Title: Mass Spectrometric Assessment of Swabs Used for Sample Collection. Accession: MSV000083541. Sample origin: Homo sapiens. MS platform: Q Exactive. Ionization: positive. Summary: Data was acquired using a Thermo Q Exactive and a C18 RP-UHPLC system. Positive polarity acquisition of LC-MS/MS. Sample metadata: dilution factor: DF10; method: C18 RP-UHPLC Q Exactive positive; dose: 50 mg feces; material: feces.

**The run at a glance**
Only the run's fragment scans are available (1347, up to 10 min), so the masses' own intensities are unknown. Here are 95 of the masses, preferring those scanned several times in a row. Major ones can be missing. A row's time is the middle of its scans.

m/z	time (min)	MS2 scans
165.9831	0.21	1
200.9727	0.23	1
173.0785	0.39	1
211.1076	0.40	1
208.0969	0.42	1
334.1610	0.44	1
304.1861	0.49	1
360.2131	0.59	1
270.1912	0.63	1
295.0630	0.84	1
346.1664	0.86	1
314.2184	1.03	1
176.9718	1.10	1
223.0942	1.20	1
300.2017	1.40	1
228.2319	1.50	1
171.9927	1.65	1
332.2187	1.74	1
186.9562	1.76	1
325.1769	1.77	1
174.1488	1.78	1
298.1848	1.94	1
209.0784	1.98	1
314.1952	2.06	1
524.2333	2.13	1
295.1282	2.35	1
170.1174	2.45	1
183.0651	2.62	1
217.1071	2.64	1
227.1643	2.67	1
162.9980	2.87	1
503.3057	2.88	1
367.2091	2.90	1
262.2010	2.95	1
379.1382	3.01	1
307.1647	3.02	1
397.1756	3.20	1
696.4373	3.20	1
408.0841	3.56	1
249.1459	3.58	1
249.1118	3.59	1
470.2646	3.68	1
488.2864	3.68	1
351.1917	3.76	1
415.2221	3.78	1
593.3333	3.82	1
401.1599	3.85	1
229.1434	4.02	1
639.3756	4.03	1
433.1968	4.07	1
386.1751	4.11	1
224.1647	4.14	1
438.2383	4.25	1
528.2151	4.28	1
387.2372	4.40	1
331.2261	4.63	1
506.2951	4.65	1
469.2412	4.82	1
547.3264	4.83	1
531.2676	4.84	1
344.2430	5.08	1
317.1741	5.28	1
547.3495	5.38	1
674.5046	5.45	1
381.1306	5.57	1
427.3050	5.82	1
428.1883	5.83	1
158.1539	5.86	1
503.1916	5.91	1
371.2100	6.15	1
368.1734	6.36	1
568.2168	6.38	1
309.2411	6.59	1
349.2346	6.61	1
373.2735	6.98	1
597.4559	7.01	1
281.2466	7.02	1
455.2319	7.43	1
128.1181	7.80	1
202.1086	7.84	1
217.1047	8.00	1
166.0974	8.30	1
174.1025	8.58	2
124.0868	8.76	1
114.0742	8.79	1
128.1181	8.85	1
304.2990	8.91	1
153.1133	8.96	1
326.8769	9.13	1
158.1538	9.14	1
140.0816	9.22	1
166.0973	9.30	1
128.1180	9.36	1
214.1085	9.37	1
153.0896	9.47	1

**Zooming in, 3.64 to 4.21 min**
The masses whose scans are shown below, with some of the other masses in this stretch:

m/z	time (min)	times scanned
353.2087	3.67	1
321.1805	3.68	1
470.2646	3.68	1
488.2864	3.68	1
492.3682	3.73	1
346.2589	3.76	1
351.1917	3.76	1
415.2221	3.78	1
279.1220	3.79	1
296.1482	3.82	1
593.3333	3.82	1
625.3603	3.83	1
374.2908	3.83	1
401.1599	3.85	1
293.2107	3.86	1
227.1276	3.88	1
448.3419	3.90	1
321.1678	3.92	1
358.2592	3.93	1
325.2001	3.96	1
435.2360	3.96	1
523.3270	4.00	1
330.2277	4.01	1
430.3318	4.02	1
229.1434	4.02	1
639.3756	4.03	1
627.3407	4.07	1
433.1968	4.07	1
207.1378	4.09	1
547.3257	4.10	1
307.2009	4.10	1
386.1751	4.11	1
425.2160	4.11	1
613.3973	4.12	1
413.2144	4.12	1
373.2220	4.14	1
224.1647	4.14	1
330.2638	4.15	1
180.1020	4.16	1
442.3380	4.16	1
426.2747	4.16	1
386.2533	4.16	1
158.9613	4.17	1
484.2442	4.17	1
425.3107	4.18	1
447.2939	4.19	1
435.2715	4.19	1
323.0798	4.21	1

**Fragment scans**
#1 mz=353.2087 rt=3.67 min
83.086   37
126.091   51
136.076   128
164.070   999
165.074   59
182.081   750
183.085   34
Ion formula probably C18H29N2O5+.
Peak assignments:
- m/z 182.081 C9H12NO3+
- m/z 164.070 C9H10NO2+
- m/z 136.076 C8H10NO+
- m/z 126.091 C7H12NO+

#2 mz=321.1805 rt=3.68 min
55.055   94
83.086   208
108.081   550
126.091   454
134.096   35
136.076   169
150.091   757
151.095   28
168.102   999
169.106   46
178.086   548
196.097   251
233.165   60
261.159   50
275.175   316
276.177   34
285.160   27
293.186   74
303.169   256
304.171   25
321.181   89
C17H25N2O4+; most likely C17H24N2O4 as [M+H]+. No structure assigned.
Peak assignments:
- m/z 321.181 precursor
- m/z 303.169 C17H23N2O3+ loss of H2O
- m/z 293.186 C16H25N2O3+ loss of CO
- m/z 275.175 C16H23N2O2+ loss of CH2O2
- m/z 261.159 C15H21N2O2+ loss of C2H4O2
- m/z 233.165 C14H21N2O+ loss of C3H4O3
- m/z 196.097 C10H14NO3+
- m/z 178.086 C10H12NO2+
- m/z 168.102 C9H14NO2+
- m/z 150.091 C9H12NO+
- m/z 136.076 C8H10NO+
- m/z 126.091 C7H12NO+
- m/z 108.081 C7H10N+
- m/z 83.086 C6H11+
- m/z 55.055 C4H7+

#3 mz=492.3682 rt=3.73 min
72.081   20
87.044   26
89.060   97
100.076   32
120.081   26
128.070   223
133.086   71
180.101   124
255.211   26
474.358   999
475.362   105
C29H50NO5+; most likely C29H49NO5 as [M+H]+. No structure assigned. Class: Steroids and steroid derivatives.
Peak assignments:
- m/z 474.358 C29H48NO4+ loss of H2O
- m/z 180.101 C10H14NO2+
- m/z 128.070 C6H10NO2+

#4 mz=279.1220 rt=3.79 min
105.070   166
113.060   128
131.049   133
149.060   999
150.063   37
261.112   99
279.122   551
The ion is C15H19O5+.
Peak assignments:
- m/z 279.122 precursor
- m/z 261.112 C15H17O4+ loss of H2O
- m/z 149.060 C9H9O2+
- m/z 131.049 C9H7O+
- m/z 113.060 C6H9O2+
- m/z 105.070 C8H9+

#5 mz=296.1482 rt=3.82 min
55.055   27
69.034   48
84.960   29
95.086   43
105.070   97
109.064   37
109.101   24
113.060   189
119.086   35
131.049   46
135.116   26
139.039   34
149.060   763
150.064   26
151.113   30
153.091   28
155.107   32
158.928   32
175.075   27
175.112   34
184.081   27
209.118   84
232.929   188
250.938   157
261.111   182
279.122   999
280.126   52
C15H22NO5+; most likely C15H18O5 as [M+NH4]+. No structure assigned.
Peak assignments:
- m/z 279.122 C15H19O5+ loss of NH3
- m/z 261.111 C15H17O4+ loss of H2O + NH3
- m/z 209.118 C12H17O3+ loss of C3H5NO2
- m/z 149.060 C9H9O2+
- m/z 131.049 C9H7O+
- m/z 113.060 C6H9O2+
- m/z 105.070 C8H9+
- m/z 95.086 C7H11+
- m/z 69.034 C4H5O+

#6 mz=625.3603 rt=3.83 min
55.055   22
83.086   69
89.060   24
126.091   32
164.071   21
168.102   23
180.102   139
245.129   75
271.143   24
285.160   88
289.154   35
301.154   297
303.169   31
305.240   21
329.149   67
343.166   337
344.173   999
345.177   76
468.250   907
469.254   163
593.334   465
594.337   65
C34H49N4O7+; most likely C34H48N4O7 as [M+H]+. No structure assigned. Class: Tetrapyrroles and derivatives.
Peak assignments:
- m/z 593.334 C33H45N4O6+ loss of CH4O
- m/z 468.250 C26H34N3O5+
- m/z 344.173 C19H24N2O4+•
- m/z 343.166 C19H23N2O4+
- m/z 329.149 C18H21N2O4+
- m/z 301.154 C17H21N2O3+
- m/z 285.160 C17H21N2O2+
- m/z 245.129 C14H17N2O2+
- m/z 180.102 C10H14NO2+
- m/z 83.086 C6H11+

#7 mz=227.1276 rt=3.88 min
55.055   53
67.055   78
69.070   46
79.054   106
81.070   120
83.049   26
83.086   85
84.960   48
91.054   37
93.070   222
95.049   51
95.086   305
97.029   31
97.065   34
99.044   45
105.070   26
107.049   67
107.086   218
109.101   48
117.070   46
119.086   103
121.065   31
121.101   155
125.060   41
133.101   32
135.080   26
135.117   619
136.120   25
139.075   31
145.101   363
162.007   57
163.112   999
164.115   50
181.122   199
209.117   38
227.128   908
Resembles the [M+H]+ spectrum of Dodecanedioic acid (O=C(O)CCCCCCCCCCC(=O)O, m/z 231.1591); the precursor differs by -H4. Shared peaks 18, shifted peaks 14. Likely C12H18O4, observed as [M+H]+. The link is tentative.
Peak assignments:
- m/z 227.128 precursor
- m/z 209.117 C12H17O3+ loss of H2O
- m/z 181.122 C11H17O2+ loss of CH2O2
- m/z 163.112 C11H15O+ loss of CH2O2 + H2O
- m/z 145.101 C11H13+
- m/z 135.117 C10H15+ loss of C2H4O4
- m/z 133.101 C10H13+ loss of C2H6O4
- m/z 125.060 C7H9O2+
- m/z 121.101 C9H13+
- m/z 121.065 C8H9O+
- m/z 119.086 C9H11+
- m/z 117.070 C9H9+
- m/z 109.101 C8H13+
- m/z 107.086 C8H11+
- m/z 107.049 C7H7O+
- m/z 105.070 C8H9+
- m/z 97.065 C6H9O+
- m/z 97.029 C5H5O2+
- m/z 95.086 C7H11+
- m/z 95.049 C6H7O+
- m/z 93.070 C7H9+
- m/z 91.054 C7H7+
- m/z 83.086 C6H11+
- m/z 83.049 C5H7O+
- m/z 81.070 C6H9+
- m/z 79.054 C6H7+
- m/z 69.070 C5H9+
- m/z 67.055 C5H7+
- m/z 55.055 C4H7+

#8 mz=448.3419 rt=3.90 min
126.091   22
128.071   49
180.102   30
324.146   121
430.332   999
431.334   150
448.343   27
The ion is C27H46NO4+.
Peak assignments:
- m/z 448.343 precursor
- m/z 430.332 C27H44NO3+ loss of H2O
- m/z 128.071 C6H10NO2+

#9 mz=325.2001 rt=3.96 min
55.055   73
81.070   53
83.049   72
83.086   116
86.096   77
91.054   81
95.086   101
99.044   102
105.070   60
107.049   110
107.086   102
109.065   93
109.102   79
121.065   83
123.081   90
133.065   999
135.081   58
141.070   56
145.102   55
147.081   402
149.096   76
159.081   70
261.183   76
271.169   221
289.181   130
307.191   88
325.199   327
Ion formula probably C18H29O5+.
Peak assignments:
- m/z 325.199 precursor
- m/z 307.191 C18H27O4+ loss of H2O
- m/z 289.181 C18H25O3+ loss of 2 H2O
- m/z 271.169 C18H23O2+ loss of 3 H2O
- m/z 159.081 C11H11O+
- m/z 149.096 C10H13O+
- m/z 147.081 C10H11O+
- m/z 145.102 C11H13+
- m/z 141.070 C11H9+
- m/z 135.081 C9H11O+
- m/z 133.065 C9H9O+
- m/z 123.081 C8H11O+
- m/z 121.065 C8H9O+
- m/z 109.102 C8H13+
- m/z 109.065 C7H9O+
- m/z 107.086 C8H11+
- m/z 107.049 C7H7O+
- m/z 105.070 C8H9+
- m/z 99.044 C5H7O2+
- m/z 95.086 C7H11+
- m/z 91.054 C7H7+
- m/z 83.086 C6H11+
- m/z 83.049 C5H7O+
- m/z 81.070 C6H9+
- m/z 55.055 C4H7+

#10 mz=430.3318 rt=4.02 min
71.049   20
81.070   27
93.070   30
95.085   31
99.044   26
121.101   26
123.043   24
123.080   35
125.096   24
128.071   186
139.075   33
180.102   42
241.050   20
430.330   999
Ion formula probably C27H44NO3+.
Peak assignments:
- m/z 430.330 precursor
- m/z 180.102 C10H14NO2+
- m/z 139.075 C8H11O2+
- m/z 128.071 C6H10NO2+
- m/z 125.096 C8H13O+
- m/z 123.080 C8H11O+
- m/z 123.043 C7H7O2+
- m/z 121.101 C9H13+
- m/z 99.044 C5H7O2+
- m/z 95.085 C7H11+
- m/z 93.070 C7H9+
- m/z 81.070 C6H9+
- m/z 71.049 C4H7O+

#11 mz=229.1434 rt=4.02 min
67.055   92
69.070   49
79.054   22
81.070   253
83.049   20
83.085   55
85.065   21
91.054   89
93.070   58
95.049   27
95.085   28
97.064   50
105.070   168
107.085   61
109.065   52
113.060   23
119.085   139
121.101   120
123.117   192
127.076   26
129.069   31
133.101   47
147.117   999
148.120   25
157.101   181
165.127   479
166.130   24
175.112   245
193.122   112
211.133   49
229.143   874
[M+H]+ of C12H20O4. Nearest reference: FA 12:2;O2; the fit is partial. Class: fatty acid.
Peak assignments:
- m/z 229.143 precursor
- m/z 193.122 C12H17O2+ loss of 2 H2O
- m/z 175.112 C12H15O+ loss of 3 H2O
- m/z 165.127 C11H17O+ loss of CH2O2 + H2O
- m/z 157.101 C12H13+
- m/z 147.117 C11H15+
- m/z 133.101 C10H13+
- m/z 129.069 C10H9+
- m/z 127.076 C7H11O2+
- m/z 123.117 C9H15+
- m/z 121.101 C9H13+
- m/z 119.085 C9H11+
- m/z 113.060 C6H9O2+
- m/z 109.065 C7H9O+
- m/z 107.085 C8H11+
- m/z 105.070 C8H9+
- m/z 97.064 C6H9O+
- m/z 95.085 C7H11+
- m/z 95.049 C6H7O+
- m/z 93.070 C7H9+
- m/z 91.054 C7H7+
- m/z 85.065 C5H9O+
- m/z 83.085 C6H11+
- m/z 83.049 C5H7O+
- m/z 81.070 C6H9+
- m/z 79.054 C6H7+
- m/z 69.070 C5H9+
- m/z 67.055 C5H7+

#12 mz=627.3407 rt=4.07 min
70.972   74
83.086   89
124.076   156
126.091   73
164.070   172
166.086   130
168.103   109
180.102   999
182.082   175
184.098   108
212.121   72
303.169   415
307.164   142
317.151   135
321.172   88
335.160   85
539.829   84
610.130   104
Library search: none. No formula scored well. Fragments with one fitting formula: 168.103 C9H14NO2+, 83.086 C6H11+.

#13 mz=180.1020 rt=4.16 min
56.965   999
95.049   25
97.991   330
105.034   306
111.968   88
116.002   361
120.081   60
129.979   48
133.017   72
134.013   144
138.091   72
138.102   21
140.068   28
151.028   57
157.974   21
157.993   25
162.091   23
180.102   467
The ion is C10H14NO2+. This scan alone may not settle the call. Some main peaks are unassigned, so the spectrum may be mixed.

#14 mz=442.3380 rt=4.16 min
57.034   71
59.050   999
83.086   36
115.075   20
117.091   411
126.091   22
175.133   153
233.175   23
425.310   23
[M+NH4]+ of C21H44O8, probably PPG (7), CC(O)COC(C)COC(C)COC(C)COC(C)COC(C)COC(C)CO. Class: Organooxygen compounds.
Structure candidates for C21H44O8 [M+NH4]+, most likely first:
- 85% PPG (7), CC(O)COC(C)COC(C)COC(C)COC(C)COC(C)COC(C)CO
- 3% CC(O)COCC(C)OCC(C)OCC(C)OCC(C)OCC(C)OCC(C)O
- 12% not listed
Peak assignments:
- m/z 175.133 C9H19O3+
- m/z 117.091 C6H13O2+
- m/z 59.050 C3H7O+
- m/z 57.034 C3H5O+

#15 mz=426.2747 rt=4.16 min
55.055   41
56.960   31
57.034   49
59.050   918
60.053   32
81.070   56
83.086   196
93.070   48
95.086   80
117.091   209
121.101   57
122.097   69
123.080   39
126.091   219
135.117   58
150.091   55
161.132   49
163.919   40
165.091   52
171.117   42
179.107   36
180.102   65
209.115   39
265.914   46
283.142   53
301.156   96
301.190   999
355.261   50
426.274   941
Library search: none. Tentative formulas, best first: C25H36N3O3+ 0.40. Fragments with one fitting formula: 135.117 C10H15+, 122.097 C8H12N+, 121.101 C9H13+, 117.091 C6H13O2+, 95.086 C7H11+, 83.086 C6H11+, 81.070 C6H9+, 59.050 C3H7O+.

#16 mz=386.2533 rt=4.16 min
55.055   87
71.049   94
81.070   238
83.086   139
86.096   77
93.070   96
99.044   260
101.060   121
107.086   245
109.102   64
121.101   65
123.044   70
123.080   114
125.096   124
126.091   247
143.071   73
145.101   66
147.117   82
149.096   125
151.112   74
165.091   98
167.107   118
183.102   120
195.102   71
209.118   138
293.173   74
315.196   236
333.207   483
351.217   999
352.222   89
The ion is C20H36NO6+.
Peak assignments:
- m/z 351.217 C20H31O5+ loss of H2O + NH3
- m/z 333.207 C20H29O4+ loss of 2 H2O + NH3
- m/z 315.196 C20H27O3+
- m/z 209.118 C12H17O3+
- m/z 195.102 C11H15O3+
- m/z 183.102 C10H15O3+
- m/z 167.107 C10H15O2+
- m/z 165.091 C10H13O2+
- m/z 151.112 C10H15O+
- m/z 149.096 C10H13O+
- m/z 147.117 C11H15+
- m/z 145.101 C11H13+
- m/z 143.071 C7H11O3+
- m/z 125.096 C8H13O+
- m/z 123.080 C8H11O+
- m/z 123.044 C7H7O2+
- m/z 121.101 C9H13+
- m/z 109.102 C8H13+
- m/z 107.086 C8H11+
- m/z 101.060 C5H9O2+
- m/z 99.044 C5H7O2+
- m/z 93.070 C7H9+
- m/z 83.086 C6H11+
- m/z 81.070 C6H9+
- m/z 71.049 C4H7O+
- m/z 55.055 C4H7+

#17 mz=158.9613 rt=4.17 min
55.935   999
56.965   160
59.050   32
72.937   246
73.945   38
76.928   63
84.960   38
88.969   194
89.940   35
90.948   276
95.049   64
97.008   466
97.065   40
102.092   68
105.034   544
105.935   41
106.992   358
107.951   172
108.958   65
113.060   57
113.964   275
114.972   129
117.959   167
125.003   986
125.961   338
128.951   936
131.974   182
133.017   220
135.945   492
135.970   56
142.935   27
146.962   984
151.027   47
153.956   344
Likely salt cluster ion.

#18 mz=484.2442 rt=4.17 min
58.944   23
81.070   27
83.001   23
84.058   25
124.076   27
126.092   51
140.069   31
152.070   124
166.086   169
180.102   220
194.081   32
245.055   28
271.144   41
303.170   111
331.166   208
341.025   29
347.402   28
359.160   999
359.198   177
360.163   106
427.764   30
C26H34N3O6+; most likely C26H33N3O6 as [M+H]+. No structure assigned. Class: Tetrapyrroles and derivatives.
Peak assignments:
- m/z 359.160 C19H23N2O5+
- m/z 331.166 C18H23N2O4+
- m/z 303.170 C17H23N2O3+
- m/z 271.144 C16H19N2O2+
- m/z 180.102 C10H14NO2+
- m/z 166.086 C9H12NO2+
- m/z 152.070 C8H10NO2+
- m/z 126.092 C7H12NO+

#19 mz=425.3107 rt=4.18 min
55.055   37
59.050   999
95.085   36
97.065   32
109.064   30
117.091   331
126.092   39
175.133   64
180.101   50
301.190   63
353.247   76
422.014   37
Comes out with scan 14, and the two masses fit one molecule, C21H44O8, as [M+NH4]+ there and [M+H]+ here. PPG (7), CC(O)COC(C)COC(C)COC(C)COC(C)COC(C)COC(C)CO; C21H44O8, [M+H]+. No standard was run. Class: Organooxygen compounds.
Structure candidates for C21H44O8 [M+H]+, most likely first:
- 94% PPG (7), CC(O)COC(C)COC(C)COC(C)COC(C)COC(C)COC(C)CO
- 6% not listed
Peak assignments:
- m/z 175.133 C9H19O3+
- m/z 117.091 C6H13O2+
- m/z 59.050 C3H7O+

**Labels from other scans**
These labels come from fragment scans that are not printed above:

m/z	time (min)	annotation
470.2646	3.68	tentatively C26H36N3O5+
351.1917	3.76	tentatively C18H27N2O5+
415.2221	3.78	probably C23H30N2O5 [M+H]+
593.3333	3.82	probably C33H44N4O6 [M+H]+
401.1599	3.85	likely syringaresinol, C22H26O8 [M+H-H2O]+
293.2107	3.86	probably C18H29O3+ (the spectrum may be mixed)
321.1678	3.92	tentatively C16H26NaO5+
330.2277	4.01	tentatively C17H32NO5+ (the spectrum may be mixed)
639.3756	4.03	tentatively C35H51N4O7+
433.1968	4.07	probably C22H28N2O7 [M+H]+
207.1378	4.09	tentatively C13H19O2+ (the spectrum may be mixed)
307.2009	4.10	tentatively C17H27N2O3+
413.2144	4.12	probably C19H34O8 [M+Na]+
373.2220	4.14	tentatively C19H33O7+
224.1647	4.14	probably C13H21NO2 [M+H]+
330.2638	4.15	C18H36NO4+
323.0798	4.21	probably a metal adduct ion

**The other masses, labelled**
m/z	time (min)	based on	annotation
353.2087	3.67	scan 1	tentatively C18H29N2O5+
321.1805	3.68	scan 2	probably C17H24N2O4 [M+H]+
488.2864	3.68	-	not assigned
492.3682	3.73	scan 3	probably C29H49NO5 [M+H]+
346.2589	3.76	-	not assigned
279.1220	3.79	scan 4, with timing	probably [M+H]+ of the molecule that gives 296.1482 (C15H18O5)
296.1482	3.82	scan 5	probably C15H18O5 [M+NH4]+
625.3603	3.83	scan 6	probably C34H48N4O7 [M+H]+
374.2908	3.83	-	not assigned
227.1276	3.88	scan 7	probably C12H18O4 [M+H]+
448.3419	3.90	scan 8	C27H46NO4+
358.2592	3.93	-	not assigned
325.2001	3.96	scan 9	tentatively C18H29O5+
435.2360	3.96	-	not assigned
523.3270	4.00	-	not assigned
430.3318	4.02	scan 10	tentatively C27H44NO3+
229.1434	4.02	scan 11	tentatively FA 12:2;O2 or an isomer, C12H20O4 [M+H]+
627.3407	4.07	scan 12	not assigned
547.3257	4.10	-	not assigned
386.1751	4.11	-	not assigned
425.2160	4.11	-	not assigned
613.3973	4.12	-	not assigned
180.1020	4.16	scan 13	probably C10H14NO2+ (the spectrum may be mixed)
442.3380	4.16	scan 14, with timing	probably [M+NH4]+ of the molecule that gives 425.3107 (PPG (7)), usually a lab contaminant
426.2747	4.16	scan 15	not assigned
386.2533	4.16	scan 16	C20H36NO6+
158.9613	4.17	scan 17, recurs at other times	probably a salt cluster ion (perhaps background, or a peak's tail)
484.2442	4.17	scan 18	probably C26H33N3O6 [M+H]+
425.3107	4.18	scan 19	PPG (7), C21H44O8 [M+H]+, usually a lab contaminant
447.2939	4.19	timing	probably [M+Na]+ of the molecule that gives 425.3107 (PPG (7)), usually a lab contaminant
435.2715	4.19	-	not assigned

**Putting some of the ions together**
- At 3.82 min, 2 masses probably come from one molecule, C15H18O5: 296.1482 [M+NH4]+ and 279.1220 [M+H]+.
- At 4.18 min, 3 masses probably come from one molecule, PPG (7) (C21H44O8), usually a lab contaminant: 425.3107 [M+H]+, 447.2939 [M+Na]+ and 442.3380 [M+NH4]+.